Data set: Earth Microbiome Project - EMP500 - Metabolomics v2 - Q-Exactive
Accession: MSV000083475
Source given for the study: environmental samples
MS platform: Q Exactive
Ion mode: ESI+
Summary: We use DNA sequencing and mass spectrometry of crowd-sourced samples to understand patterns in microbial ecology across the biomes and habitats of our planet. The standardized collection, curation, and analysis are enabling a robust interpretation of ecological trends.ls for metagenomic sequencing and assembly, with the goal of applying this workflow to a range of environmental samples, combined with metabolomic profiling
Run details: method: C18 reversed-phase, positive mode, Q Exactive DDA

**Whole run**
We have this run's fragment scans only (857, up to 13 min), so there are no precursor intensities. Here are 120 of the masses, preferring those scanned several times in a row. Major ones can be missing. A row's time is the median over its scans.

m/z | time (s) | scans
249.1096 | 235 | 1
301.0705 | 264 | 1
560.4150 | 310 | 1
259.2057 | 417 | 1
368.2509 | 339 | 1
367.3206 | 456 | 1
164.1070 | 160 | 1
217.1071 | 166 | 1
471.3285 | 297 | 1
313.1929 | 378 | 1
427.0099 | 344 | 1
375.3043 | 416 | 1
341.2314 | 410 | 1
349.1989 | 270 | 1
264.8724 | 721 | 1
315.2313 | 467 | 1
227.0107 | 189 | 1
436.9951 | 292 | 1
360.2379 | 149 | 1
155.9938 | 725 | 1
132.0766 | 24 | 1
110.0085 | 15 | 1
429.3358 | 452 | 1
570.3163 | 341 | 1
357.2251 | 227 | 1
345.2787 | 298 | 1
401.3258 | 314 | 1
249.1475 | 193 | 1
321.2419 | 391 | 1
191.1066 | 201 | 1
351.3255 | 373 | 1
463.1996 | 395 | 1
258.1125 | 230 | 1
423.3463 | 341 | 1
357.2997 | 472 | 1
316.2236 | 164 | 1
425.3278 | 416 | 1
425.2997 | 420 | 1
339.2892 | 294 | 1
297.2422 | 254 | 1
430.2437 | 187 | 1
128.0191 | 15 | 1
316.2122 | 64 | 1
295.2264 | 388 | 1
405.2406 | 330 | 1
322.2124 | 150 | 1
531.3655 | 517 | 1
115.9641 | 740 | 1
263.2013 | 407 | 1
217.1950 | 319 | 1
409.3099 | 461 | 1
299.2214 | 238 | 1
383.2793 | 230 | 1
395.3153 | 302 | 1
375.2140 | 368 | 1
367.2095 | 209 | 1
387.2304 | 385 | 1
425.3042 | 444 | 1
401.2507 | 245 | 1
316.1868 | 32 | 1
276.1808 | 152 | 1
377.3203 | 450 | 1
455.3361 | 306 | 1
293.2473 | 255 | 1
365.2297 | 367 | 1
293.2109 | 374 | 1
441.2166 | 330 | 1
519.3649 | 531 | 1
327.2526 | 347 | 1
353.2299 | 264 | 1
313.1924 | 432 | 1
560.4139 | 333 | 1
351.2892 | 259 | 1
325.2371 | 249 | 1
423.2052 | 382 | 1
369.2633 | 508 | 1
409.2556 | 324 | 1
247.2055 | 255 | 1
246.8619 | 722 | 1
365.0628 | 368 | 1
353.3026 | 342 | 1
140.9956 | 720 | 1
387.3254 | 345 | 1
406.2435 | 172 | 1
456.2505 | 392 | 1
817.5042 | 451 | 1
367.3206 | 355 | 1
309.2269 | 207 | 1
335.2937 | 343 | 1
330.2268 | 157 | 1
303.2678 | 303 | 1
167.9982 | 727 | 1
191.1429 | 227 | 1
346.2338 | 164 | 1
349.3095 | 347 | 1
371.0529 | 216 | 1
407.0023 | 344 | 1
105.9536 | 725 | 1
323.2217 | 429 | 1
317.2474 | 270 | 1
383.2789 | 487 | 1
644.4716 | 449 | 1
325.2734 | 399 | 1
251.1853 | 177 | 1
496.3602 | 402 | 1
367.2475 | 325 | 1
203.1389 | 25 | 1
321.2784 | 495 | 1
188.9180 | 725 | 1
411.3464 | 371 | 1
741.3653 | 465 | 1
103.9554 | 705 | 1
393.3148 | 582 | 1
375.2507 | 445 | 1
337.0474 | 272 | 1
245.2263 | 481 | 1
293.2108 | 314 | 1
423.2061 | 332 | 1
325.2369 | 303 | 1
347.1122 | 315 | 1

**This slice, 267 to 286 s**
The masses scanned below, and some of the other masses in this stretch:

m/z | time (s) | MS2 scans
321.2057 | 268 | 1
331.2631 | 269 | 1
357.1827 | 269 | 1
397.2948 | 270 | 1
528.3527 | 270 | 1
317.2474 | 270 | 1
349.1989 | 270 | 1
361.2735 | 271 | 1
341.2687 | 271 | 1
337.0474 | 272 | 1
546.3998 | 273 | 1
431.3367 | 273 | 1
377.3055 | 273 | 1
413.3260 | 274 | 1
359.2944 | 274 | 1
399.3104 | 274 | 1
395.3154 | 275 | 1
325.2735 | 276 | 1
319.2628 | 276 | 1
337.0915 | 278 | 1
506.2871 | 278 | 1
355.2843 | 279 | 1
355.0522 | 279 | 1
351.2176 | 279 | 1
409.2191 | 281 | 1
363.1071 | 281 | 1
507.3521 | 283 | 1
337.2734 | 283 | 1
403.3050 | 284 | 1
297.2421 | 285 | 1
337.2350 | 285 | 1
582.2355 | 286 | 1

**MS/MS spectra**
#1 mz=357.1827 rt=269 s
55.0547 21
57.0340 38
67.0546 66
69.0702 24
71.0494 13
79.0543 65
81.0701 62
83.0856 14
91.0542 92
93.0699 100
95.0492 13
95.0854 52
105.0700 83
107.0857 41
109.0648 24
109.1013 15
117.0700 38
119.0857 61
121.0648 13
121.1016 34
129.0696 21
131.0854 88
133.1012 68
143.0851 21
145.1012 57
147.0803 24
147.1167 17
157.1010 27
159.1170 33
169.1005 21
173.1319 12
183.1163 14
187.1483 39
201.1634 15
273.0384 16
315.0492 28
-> By mass alone: 173.1319 C13H17+, 169.1005 C13H13+, 159.1170 C12H15+, 157.1010 C12H13+, 143.0851 C11H11+, 129.0696 C10H9+, 121.0648 C8H9O+, 119.0857 C9H11+, 117.0700 C9H9+, 109.1013 C8H13+, 109.0648 C7H9O+, 107.0857 C8H11+, 105.0700 C8H9+, 95.0854 C7H11+, 95.0492 C6H7O+, 93.0699 C7H9+, 91.0542 C7H7+, 83.0856 C6H11+, 81.0701 C6H9+, 79.0543 C6H7+, 71.0494 C4H7O+, 69.0702 C5H9+, 67.0546 C5H7+, 57.0340 C3H5O+, 55.0547 C4H7+. Formula candidates: C18H30O5P+, score 0.42; C19H30ClO4+, score 0.09.

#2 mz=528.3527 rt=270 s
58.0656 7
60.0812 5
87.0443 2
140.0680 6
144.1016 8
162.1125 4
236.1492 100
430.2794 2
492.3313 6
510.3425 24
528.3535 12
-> A weak lead: LDGTS 18:3;O2, C28H49NO8, [M+H]+.
Fragment ions: m/z 528.3535 precursor | m/z 510.3425 C28H48NO7+ (H2O lost) | m/z 492.3313 C28H46NO6+ (2 H2O lost) | m/z 236.1492 C10H22NO5+ | m/z 162.1125 C7H16NO3+ | m/z 144.1016 C7H14NO2+ | m/z 60.0812 C3H10N+ | m/z 58.0656 C3H8N+

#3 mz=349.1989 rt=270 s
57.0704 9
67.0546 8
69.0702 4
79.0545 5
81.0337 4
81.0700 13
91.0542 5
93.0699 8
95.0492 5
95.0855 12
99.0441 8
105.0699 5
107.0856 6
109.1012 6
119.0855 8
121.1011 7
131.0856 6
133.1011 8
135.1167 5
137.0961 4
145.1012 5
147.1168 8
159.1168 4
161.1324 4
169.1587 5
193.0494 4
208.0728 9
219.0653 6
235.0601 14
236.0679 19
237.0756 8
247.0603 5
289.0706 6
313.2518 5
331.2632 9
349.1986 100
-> Likely formula C18H30O5 ([M+Na]+, ion C18H30NaO5+). This scan alone may not settle the call.
Fragment ions: m/z 349.1986 precursor | m/z 169.1587 C11H21O+ | m/z 159.1168 C12H15+ | m/z 137.0961 C9H13O+ | m/z 119.0855 C9H11+ | m/z 109.1012 C8H13+ | m/z 107.0856 C8H11+ | m/z 105.0699 C8H9+ | m/z 99.0441 C5H7O2+ | m/z 95.0855 C7H11+ | m/z 95.0492 C6H7O+ | m/z 93.0699 C7H9+ | m/z 91.0542 C7H7+ | m/z 81.0700 C6H9+ | m/z 81.0337 C5H5O+ | m/z 79.0545 C6H7+ | m/z 69.0702 C5H9+ | m/z 67.0546 C5H7+ | m/z 57.0704 C4H9+

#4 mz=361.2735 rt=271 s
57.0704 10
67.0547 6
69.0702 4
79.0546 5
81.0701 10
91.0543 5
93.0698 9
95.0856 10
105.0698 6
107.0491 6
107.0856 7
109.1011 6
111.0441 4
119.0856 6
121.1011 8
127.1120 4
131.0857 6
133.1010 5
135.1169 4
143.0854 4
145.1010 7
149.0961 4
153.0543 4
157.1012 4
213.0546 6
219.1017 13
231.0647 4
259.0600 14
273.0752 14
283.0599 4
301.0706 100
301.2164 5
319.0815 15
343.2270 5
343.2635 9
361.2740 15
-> Tentative composition C23H37O3+. Much of the strong signal is not assigned to this ion.

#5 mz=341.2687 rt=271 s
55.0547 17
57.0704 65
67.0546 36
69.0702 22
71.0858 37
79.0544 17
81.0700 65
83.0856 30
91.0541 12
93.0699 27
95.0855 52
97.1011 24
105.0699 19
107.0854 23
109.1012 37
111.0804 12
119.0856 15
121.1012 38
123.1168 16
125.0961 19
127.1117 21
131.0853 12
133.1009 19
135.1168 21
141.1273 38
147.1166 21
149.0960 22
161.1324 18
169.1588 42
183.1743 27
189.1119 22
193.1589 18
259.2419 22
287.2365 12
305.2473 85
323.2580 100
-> A weak lead: FA 20:2;O2, C20H36O4, [M+H]+.
Fragment ions: m/z 323.2580 C20H35O3+ (H2O lost) | m/z 305.2473 C20H33O2+ (2 H2O lost) | m/z 287.2365 C20H31O+ (3 H2O lost) | m/z 259.2419 C19H31+ | m/z 193.1589 C13H21O+ | m/z 189.1119 C9H17O4+ | m/z 183.1743 C12H23O+ | m/z 169.1588 C11H21O+ | m/z 149.0960 C10H13O+ | m/z 141.1273 C9H17O+ | m/z 127.1117 C8H15O+ | m/z 125.0961 C8H13O+ | m/z 119.0856 C9H11+ | m/z 111.0804 C7H11O+ | m/z 109.1012 C8H13+ | m/z 107.0854 C8H11+ | m/z 105.0699 C8H9+ | m/z 97.1011 C7H13+ | m/z 95.0855 C7H11+ | m/z 93.0699 C7H9+ | m/z 91.0541 C7H7+ | m/z 83.0856 C6H11+ | m/z 81.0700 C6H9+ | m/z 79.0544 C6H7+ | m/z 71.0858 C5H11+ | m/z 69.0702 C5H9+ | m/z 67.0546 C5H7+ | m/z 57.0704 C4H9+ | m/z 55.0547 C4H7+

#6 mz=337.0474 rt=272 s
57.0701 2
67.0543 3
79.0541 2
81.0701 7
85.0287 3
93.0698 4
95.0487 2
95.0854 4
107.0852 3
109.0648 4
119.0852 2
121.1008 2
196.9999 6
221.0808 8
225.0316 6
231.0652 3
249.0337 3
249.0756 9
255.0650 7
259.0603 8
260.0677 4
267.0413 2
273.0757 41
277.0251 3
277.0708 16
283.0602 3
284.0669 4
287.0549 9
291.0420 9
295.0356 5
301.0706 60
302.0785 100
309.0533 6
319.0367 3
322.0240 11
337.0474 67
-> Likely formula C16H13ClO6 ([M+H]+, ion C16H14ClO6+).
Fragment ions: m/z 337.0474 precursor | m/z 322.0240 C15H11ClO6+• | m/z 302.0785 C16H14O6+• | m/z 301.0706 C16H13O6+ (HCl lost) | m/z 295.0356 C14H12ClO5+ (C2H2O lost) | m/z 291.0420 C15H12ClO4+ (CH2O2 lost) | m/z 287.0549 C15H11O6+ (CH3Cl lost) | m/z 277.0708 C14H13O6+ (C2HCl lost) | m/z 273.0757 C15H13O5+ (CHClO lost) | m/z 259.0603 C14H11O5+ (C2H3ClO lost) | m/z 255.0650 C15H11O4+ (CH3ClO2 lost) | m/z 249.0756 C13H13O5+ (C3HClO lost) | m/z 225.0316 C11H10ClO3+ | m/z 221.0808 C12H13O4+ | m/z 196.9999 C9H6ClO3+ | m/z 93.0698 C7H9+ | m/z 81.0701 C6H9+

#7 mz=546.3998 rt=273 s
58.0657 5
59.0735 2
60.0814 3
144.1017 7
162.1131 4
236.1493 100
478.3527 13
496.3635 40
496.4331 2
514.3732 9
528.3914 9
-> Formula candidates: C29H56NO8+, score 0.94. If right, neutral C29H55NO8, [M+H]+. If C29H56NO8+: fragments: 514.3732 C28H52NO7+, 496.3635 C28H50NO6+, 478.3527 C28H48NO5+, 236.1493 C10H22NO5+, 144.1017 C7H14NO2+, 58.0657 C3H8N+.

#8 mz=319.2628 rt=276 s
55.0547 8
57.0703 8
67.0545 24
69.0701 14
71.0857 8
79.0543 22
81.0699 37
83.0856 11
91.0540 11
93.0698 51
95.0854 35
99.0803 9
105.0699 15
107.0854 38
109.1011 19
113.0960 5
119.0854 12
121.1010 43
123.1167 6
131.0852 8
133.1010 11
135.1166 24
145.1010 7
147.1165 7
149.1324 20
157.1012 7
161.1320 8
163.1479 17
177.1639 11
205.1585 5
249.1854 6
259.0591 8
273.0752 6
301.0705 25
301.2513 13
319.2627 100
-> Composition C21H35O2+; not identified further.
Fragment ions: m/z 319.2627 precursor | m/z 249.1854 C16H25O2+ (C5H10 lost) | m/z 205.1585 C14H21O+ | m/z 177.1639 C13H21+ | m/z 163.1479 C12H19+ | m/z 157.1012 C12H13+ | m/z 149.1324 C11H17+ | m/z 119.0854 C9H11+ | m/z 113.0960 C7H13O+ | m/z 109.1011 C8H13+ | m/z 107.0854 C8H11+ | m/z 105.0699 C8H9+ | m/z 99.0803 C6H11O+ | m/z 95.0854 C7H11+ | m/z 93.0698 C7H9+ | m/z 91.0540 C7H7+ | m/z 83.0856 C6H11+ | m/z 81.0699 C6H9+ | m/z 79.0543 C6H7+ | m/z 71.0857 C5H11+ | m/z 69.0701 C5H9+ | m/z 67.0545 C5H7+ | m/z 57.0703 C4H9+ | m/z 55.0547 C4H7+

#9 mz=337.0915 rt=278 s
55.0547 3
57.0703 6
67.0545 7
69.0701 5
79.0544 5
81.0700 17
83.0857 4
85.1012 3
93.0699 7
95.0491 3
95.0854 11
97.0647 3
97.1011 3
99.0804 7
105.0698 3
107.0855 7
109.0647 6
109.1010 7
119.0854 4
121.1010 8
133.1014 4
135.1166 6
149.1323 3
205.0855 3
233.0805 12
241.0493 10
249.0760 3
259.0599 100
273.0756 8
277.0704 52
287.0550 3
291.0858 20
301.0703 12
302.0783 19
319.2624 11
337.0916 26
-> Composition C16H17O8+; not identified further.
Fragment ions: m/z 337.0916 precursor | m/z 302.0783 C16H14O6+• | m/z 301.0703 C16H13O6+ (2 H2O lost) | m/z 291.0858 C15H15O6+ (CH2O2 lost) | m/z 277.0704 C14H13O6+ (C2H4O2 lost) | m/z 273.0756 C15H13O5+ (CH2O2 + H2O lost) | m/z 259.0599 C14H11O5+ (C2H6O3 lost) | m/z 241.0493 C14H9O4+ | m/z 233.0805 C13H13O4+ | m/z 109.1010 C8H13+ | m/z 109.0647 C7H9O+ | m/z 107.0855 C8H11+ | m/z 99.0804 C6H11O+ | m/z 95.0854 C7H11+ | m/z 93.0699 C7H9+ | m/z 81.0700 C6H9+ | m/z 79.0544 C6H7+ | m/z 69.0701 C5H9+ | m/z 67.0545 C5H7+ | m/z 57.0703 C4H9+

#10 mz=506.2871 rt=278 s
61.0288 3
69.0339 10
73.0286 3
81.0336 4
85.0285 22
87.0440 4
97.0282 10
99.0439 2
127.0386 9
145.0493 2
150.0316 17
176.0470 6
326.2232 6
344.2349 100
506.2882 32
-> Losses from the precursor: C6H10O5 to 344.2349. By mass alone: 127.0386 C6H7O3+, 97.0282 C5H5O2+, 85.0285 C4H5O2+, 69.0339 C4H5O+. Formula candidates: C24H45NO8P+, score 0.45.

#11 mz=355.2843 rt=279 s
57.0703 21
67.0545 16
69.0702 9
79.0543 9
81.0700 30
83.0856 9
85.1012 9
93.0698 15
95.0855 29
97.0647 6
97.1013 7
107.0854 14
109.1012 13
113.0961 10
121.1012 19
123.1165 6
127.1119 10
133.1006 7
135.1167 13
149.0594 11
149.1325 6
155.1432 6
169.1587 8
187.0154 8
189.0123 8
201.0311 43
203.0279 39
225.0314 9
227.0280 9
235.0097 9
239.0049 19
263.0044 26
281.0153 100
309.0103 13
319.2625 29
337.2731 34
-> Composition C21H39O4+; not identified further.
Fragment ions: m/z 337.2731 C21H37O3+ (H2O lost) | m/z 319.2625 C21H35O2+ (2 H2O lost) | m/z 169.1587 C11H21O+ | m/z 155.1432 C10H19O+ | m/z 149.1325 C11H17+ | m/z 149.0594 C9H9O2+ | m/z 127.1119 C8H15O+ | m/z 113.0961 C7H13O+ | m/z 109.1012 C8H13+ | m/z 107.0854 C8H11+ | m/z 97.1013 C7H13+ | m/z 97.0647 C6H9O+ | m/z 95.0855 C7H11+ | m/z 93.0698 C7H9+ | m/z 85.1012 C6H13+ | m/z 83.0856 C6H11+ | m/z 81.0700 C6H9+ | m/z 79.0543 C6H7+ | m/z 69.0702 C5H9+ | m/z 67.0545 C5H7+ | m/z 57.0703 C4H9+

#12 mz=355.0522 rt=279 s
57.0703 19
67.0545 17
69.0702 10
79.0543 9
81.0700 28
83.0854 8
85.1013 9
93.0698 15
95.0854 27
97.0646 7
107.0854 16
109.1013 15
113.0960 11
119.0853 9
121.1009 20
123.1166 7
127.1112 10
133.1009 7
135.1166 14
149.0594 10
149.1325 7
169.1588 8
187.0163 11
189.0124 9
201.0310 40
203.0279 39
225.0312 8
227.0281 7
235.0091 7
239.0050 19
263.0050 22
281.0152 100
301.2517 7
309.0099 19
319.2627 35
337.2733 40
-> Losses from the precursor: C2H6O to 309.0099. By mass alone: 149.1325 C11H17+, 127.1112 C8H15O+, 119.0853 C9H11+, 113.0960 C7H13O+, 109.1013 C8H13+, 107.0854 C8H11+, 97.0646 C6H9O+, 95.0854 C7H11+, 93.0698 C7H9+, 85.1013 C6H13+, 83.0854 C6H11+, 81.0700 C6H9+, 79.0543 C6H7+, 69.0702 C5H9+, 67.0545 C5H7+, 57.0703 C4H9+.

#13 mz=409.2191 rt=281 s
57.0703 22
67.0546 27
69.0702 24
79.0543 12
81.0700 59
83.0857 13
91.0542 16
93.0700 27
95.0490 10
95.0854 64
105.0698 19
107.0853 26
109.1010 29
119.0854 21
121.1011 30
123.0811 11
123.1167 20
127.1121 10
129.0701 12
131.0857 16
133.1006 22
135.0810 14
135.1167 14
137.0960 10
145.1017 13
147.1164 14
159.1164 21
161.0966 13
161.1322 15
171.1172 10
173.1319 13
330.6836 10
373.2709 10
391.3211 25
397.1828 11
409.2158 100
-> Tentative composition C20H34NaO7+. Another ion of the same compound would help confirm this.
Fragment ions: m/z 409.2158 precursor | m/z 173.1319 C13H17+ | m/z 171.1172 C13H15+ | m/z 161.0966 C11H13O+ | m/z 159.1164 C12H15+ | m/z 137.0960 C9H13O+ | m/z 135.0810 C9H11O+ | m/z 129.0701 C10H9+ | m/z 127.1121 C8H15O+ | m/z 123.0811 C8H11O+ | m/z 119.0854 C9H11+ | m/z 109.1010 C8H13+ | m/z 107.0853 C8H11+ | m/z 105.0698 C8H9+ | m/z 95.0854 C7H11+ | m/z 95.0490 C6H7O+ | m/z 93.0700 C7H9+ | m/z 91.0542 C7H7+ | m/z 83.0857 C6H11+ | m/z 81.0700 C6H9+ | m/z 79.0543 C6H7+ | m/z 69.0702 C5H9+ | m/z 67.0546 C5H7+ | m/z 57.0703 C4H9+

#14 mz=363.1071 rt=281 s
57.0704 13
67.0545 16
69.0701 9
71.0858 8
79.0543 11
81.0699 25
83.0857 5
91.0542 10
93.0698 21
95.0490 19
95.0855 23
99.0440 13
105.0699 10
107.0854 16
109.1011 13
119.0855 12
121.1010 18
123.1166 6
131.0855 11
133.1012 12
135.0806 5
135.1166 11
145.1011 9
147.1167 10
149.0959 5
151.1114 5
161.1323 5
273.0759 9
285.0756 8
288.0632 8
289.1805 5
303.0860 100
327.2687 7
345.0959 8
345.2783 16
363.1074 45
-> Tentative composition C18H19O8+.
Fragment ions: m/z 363.1074 precursor | m/z 345.0959 C18H17O7+ (H2O lost) | m/z 303.0860 C16H15O6+ (C2H4O2 lost) | m/z 285.0756 C16H13O5+ (C2H6O3 lost) | m/z 273.0759 C15H13O5+ (C3H6O3 lost) | m/z 151.1114 C10H15O+ | m/z 149.0959 C10H13O+ | m/z 135.0806 C9H11O+ | m/z 119.0855 C9H11+ | m/z 109.1011 C8H13+ | m/z 107.0854 C8H11+ | m/z 105.0699 C8H9+ | m/z 99.0440 C5H7O2+ | m/z 95.0855 C7H11+ | m/z 95.0490 C6H7O+ | m/z 93.0698 C7H9+ | m/z 91.0542 C7H7+ | m/z 83.0857 C6H11+ | m/z 81.0699 C6H9+ | m/z 79.0543 C6H7+ | m/z 71.0858 C5H11+ | m/z 69.0701 C5H9+ | m/z 67.0545 C5H7+ | m/z 57.0704 C4H9+

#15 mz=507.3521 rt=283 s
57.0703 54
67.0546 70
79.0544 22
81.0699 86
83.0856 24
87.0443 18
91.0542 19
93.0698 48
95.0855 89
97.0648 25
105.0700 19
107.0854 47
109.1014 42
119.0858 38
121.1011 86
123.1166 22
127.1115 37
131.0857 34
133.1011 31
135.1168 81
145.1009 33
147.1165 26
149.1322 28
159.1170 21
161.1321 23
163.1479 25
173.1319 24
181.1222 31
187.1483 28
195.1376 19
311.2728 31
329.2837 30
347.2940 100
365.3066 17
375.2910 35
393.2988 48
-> Tentative composition C26H51O9+. Another ion of the same compound would help confirm this.
Fragment ions: m/z 393.2988 C24H41O4+ | m/z 347.2940 C23H39O2+ | m/z 329.2837 C23H37O+ | m/z 311.2728 C23H35+ | m/z 195.1376 C12H19O2+ | m/z 187.1483 C14H19+ | m/z 181.1222 C11H17O2+ | m/z 173.1319 C13H17+ | m/z 163.1479 C12H19+ | m/z 159.1170 C12H15+ | m/z 149.1322 C11H17+ | m/z 127.1115 C8H15O+ | m/z 119.0858 C9H11+ | m/z 109.1014 C8H13+ | m/z 107.0854 C8H11+ | m/z 105.0700 C8H9+ | m/z 97.0648 C6H9O+ | m/z 95.0855 C7H11+ | m/z 93.0698 C7H9+ | m/z 91.0542 C7H7+ | m/z 87.0443 C4H7O2+ | m/z 83.0856 C6H11+ | m/z 81.0699 C6H9+ | m/z 79.0544 C6H7+ | m/z 67.0546 C5H7+ | m/z 57.0703 C4H9+

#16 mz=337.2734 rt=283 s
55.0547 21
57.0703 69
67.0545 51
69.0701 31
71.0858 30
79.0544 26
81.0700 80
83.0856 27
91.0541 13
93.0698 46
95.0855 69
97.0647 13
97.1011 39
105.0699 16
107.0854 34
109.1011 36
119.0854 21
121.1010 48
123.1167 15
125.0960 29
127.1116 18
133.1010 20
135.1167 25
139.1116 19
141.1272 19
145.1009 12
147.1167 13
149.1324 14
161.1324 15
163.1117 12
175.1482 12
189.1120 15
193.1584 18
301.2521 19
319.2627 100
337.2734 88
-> Level 3: related to FA 18:3;O, with +C3H6 (+42.0470 Da). Formula C21H36O3, [M+H]+. Suggests C3H6 more (longer chain). The scaffold is a hypothesis.
Fragment ions: m/z 337.2734 precursor | m/z 319.2627 C21H35O2+ (H2O lost) | m/z 193.1584 C13H21O+ | m/z 175.1482 C13H19+ | m/z 163.1117 C11H15O+ | m/z 149.1324 C11H17+ | m/z 141.1272 C9H17O+ | m/z 139.1116 C9H15O+ | m/z 125.0960 C8H13O+ | m/z 119.0854 C9H11+ | m/z 109.1011 C8H13+ | m/z 107.0854 C8H11+ | m/z 105.0699 C8H9+ | m/z 97.1011 C7H13+ | m/z 97.0647 C6H9O+ | m/z 95.0855 C7H11+ | m/z 93.0698 C7H9+ | m/z 91.0541 C7H7+ | m/z 83.0856 C6H11+ | m/z 81.0700 C6H9+ | m/z 79.0544 C6H7+ | m/z 71.0858 C5H11+ | m/z 69.0701 C5H9+ | m/z 67.0545 C5H7+ | m/z 57.0703 C4H9+ | m/z 55.0547 C4H7+

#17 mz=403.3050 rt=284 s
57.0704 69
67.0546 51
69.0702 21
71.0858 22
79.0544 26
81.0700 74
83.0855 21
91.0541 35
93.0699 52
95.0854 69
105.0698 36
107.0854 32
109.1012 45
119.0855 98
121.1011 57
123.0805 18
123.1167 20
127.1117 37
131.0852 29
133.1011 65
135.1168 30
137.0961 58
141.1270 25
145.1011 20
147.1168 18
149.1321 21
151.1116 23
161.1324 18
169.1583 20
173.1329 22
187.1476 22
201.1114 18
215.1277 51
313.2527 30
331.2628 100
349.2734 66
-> A weak lead: FA 22:1;O4, C22H42O6, [M+H]+.
Fragment ions: m/z 349.2734 C22H37O3+ (3 H2O lost) | m/z 331.2628 C22H35O2+ | m/z 313.2527 C22H33O+ | m/z 215.1277 C11H19O4+ | m/z 201.1114 C10H17O4+ | m/z 187.1476 C14H19+ | m/z 173.1329 C13H17+ | m/z 169.1583 C11H21O+ | m/z 151.1116 C10H15O+ | m/z 149.1321 C11H17+ | m/z 141.1270 C9H17O+ | m/z 137.0961 C9H13O+ | m/z 127.1117 C8H15O+ | m/z 123.0805 C8H11O+ | m/z 119.0855 C9H11+ | m/z 109.1012 C8H13+ | m/z 107.0854 C8H11+ | m/z 105.0698 C8H9+ | m/z 95.0854 C7H11+ | m/z 93.0699 C7H9+ | m/z 91.0541 C7H7+ | m/z 83.0855 C6H11+ | m/z 81.0700 C6H9+ | m/z 79.0544 C6H7+ | m/z 71.0858 C5H11+ | m/z 69.0702 C5H9+ | m/z 67.0546 C5H7+ | m/z 57.0704 C4H9+

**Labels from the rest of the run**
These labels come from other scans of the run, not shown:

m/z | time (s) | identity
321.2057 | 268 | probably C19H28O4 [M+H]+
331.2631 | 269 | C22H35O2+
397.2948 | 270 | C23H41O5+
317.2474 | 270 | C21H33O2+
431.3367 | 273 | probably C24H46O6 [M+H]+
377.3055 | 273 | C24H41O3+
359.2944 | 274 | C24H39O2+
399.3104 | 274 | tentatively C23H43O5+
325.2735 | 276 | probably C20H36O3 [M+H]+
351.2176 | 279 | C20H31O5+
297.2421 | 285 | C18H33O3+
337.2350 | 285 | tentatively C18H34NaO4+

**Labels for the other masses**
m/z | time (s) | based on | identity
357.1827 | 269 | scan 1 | no label
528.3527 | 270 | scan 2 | tentatively LDGTS 18:3;O2, C28H49NO8 [M+H]+
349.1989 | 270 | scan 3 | probably C18H30O5 [M+Na]+
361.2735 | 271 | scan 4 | tentatively C23H37O3+ (the spectrum may be mixed)
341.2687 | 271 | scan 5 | tentatively FA 20:2;O2, C20H36O4 [M+H]+
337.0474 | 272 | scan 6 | probably C16H13ClO6 [M+H]+
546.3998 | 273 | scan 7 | no label
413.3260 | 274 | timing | probably [M+H-H2O]+ of the molecule that gives 431.3367 (C24H46O6)
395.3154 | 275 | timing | probably [M+H-2H2O]+ of the molecule that gives 431.3367 (C24H46O6)
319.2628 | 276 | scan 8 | C21H35O2+
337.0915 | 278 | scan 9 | C16H17O8+
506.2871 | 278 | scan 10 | no label
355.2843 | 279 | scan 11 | C21H39O4+
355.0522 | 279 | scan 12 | no label
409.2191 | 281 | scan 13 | tentatively C20H34NaO7+
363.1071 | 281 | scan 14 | tentatively C18H19O8+
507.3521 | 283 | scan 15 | tentatively C26H51O9+
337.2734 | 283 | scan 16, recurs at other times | probably C21H36O3 [M+H]+ (perhaps background, or a peak's tail)
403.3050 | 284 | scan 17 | tentatively FA 22:1;O4, C22H42O6 [M+H]+
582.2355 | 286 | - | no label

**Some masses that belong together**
- At 273 s, 3 masses probably come from one molecule, C24H46O6: 431.3367 [M+H]+, 413.3260 [M+H-H2O]+ and 395.3154 [M+H-2H2O]+.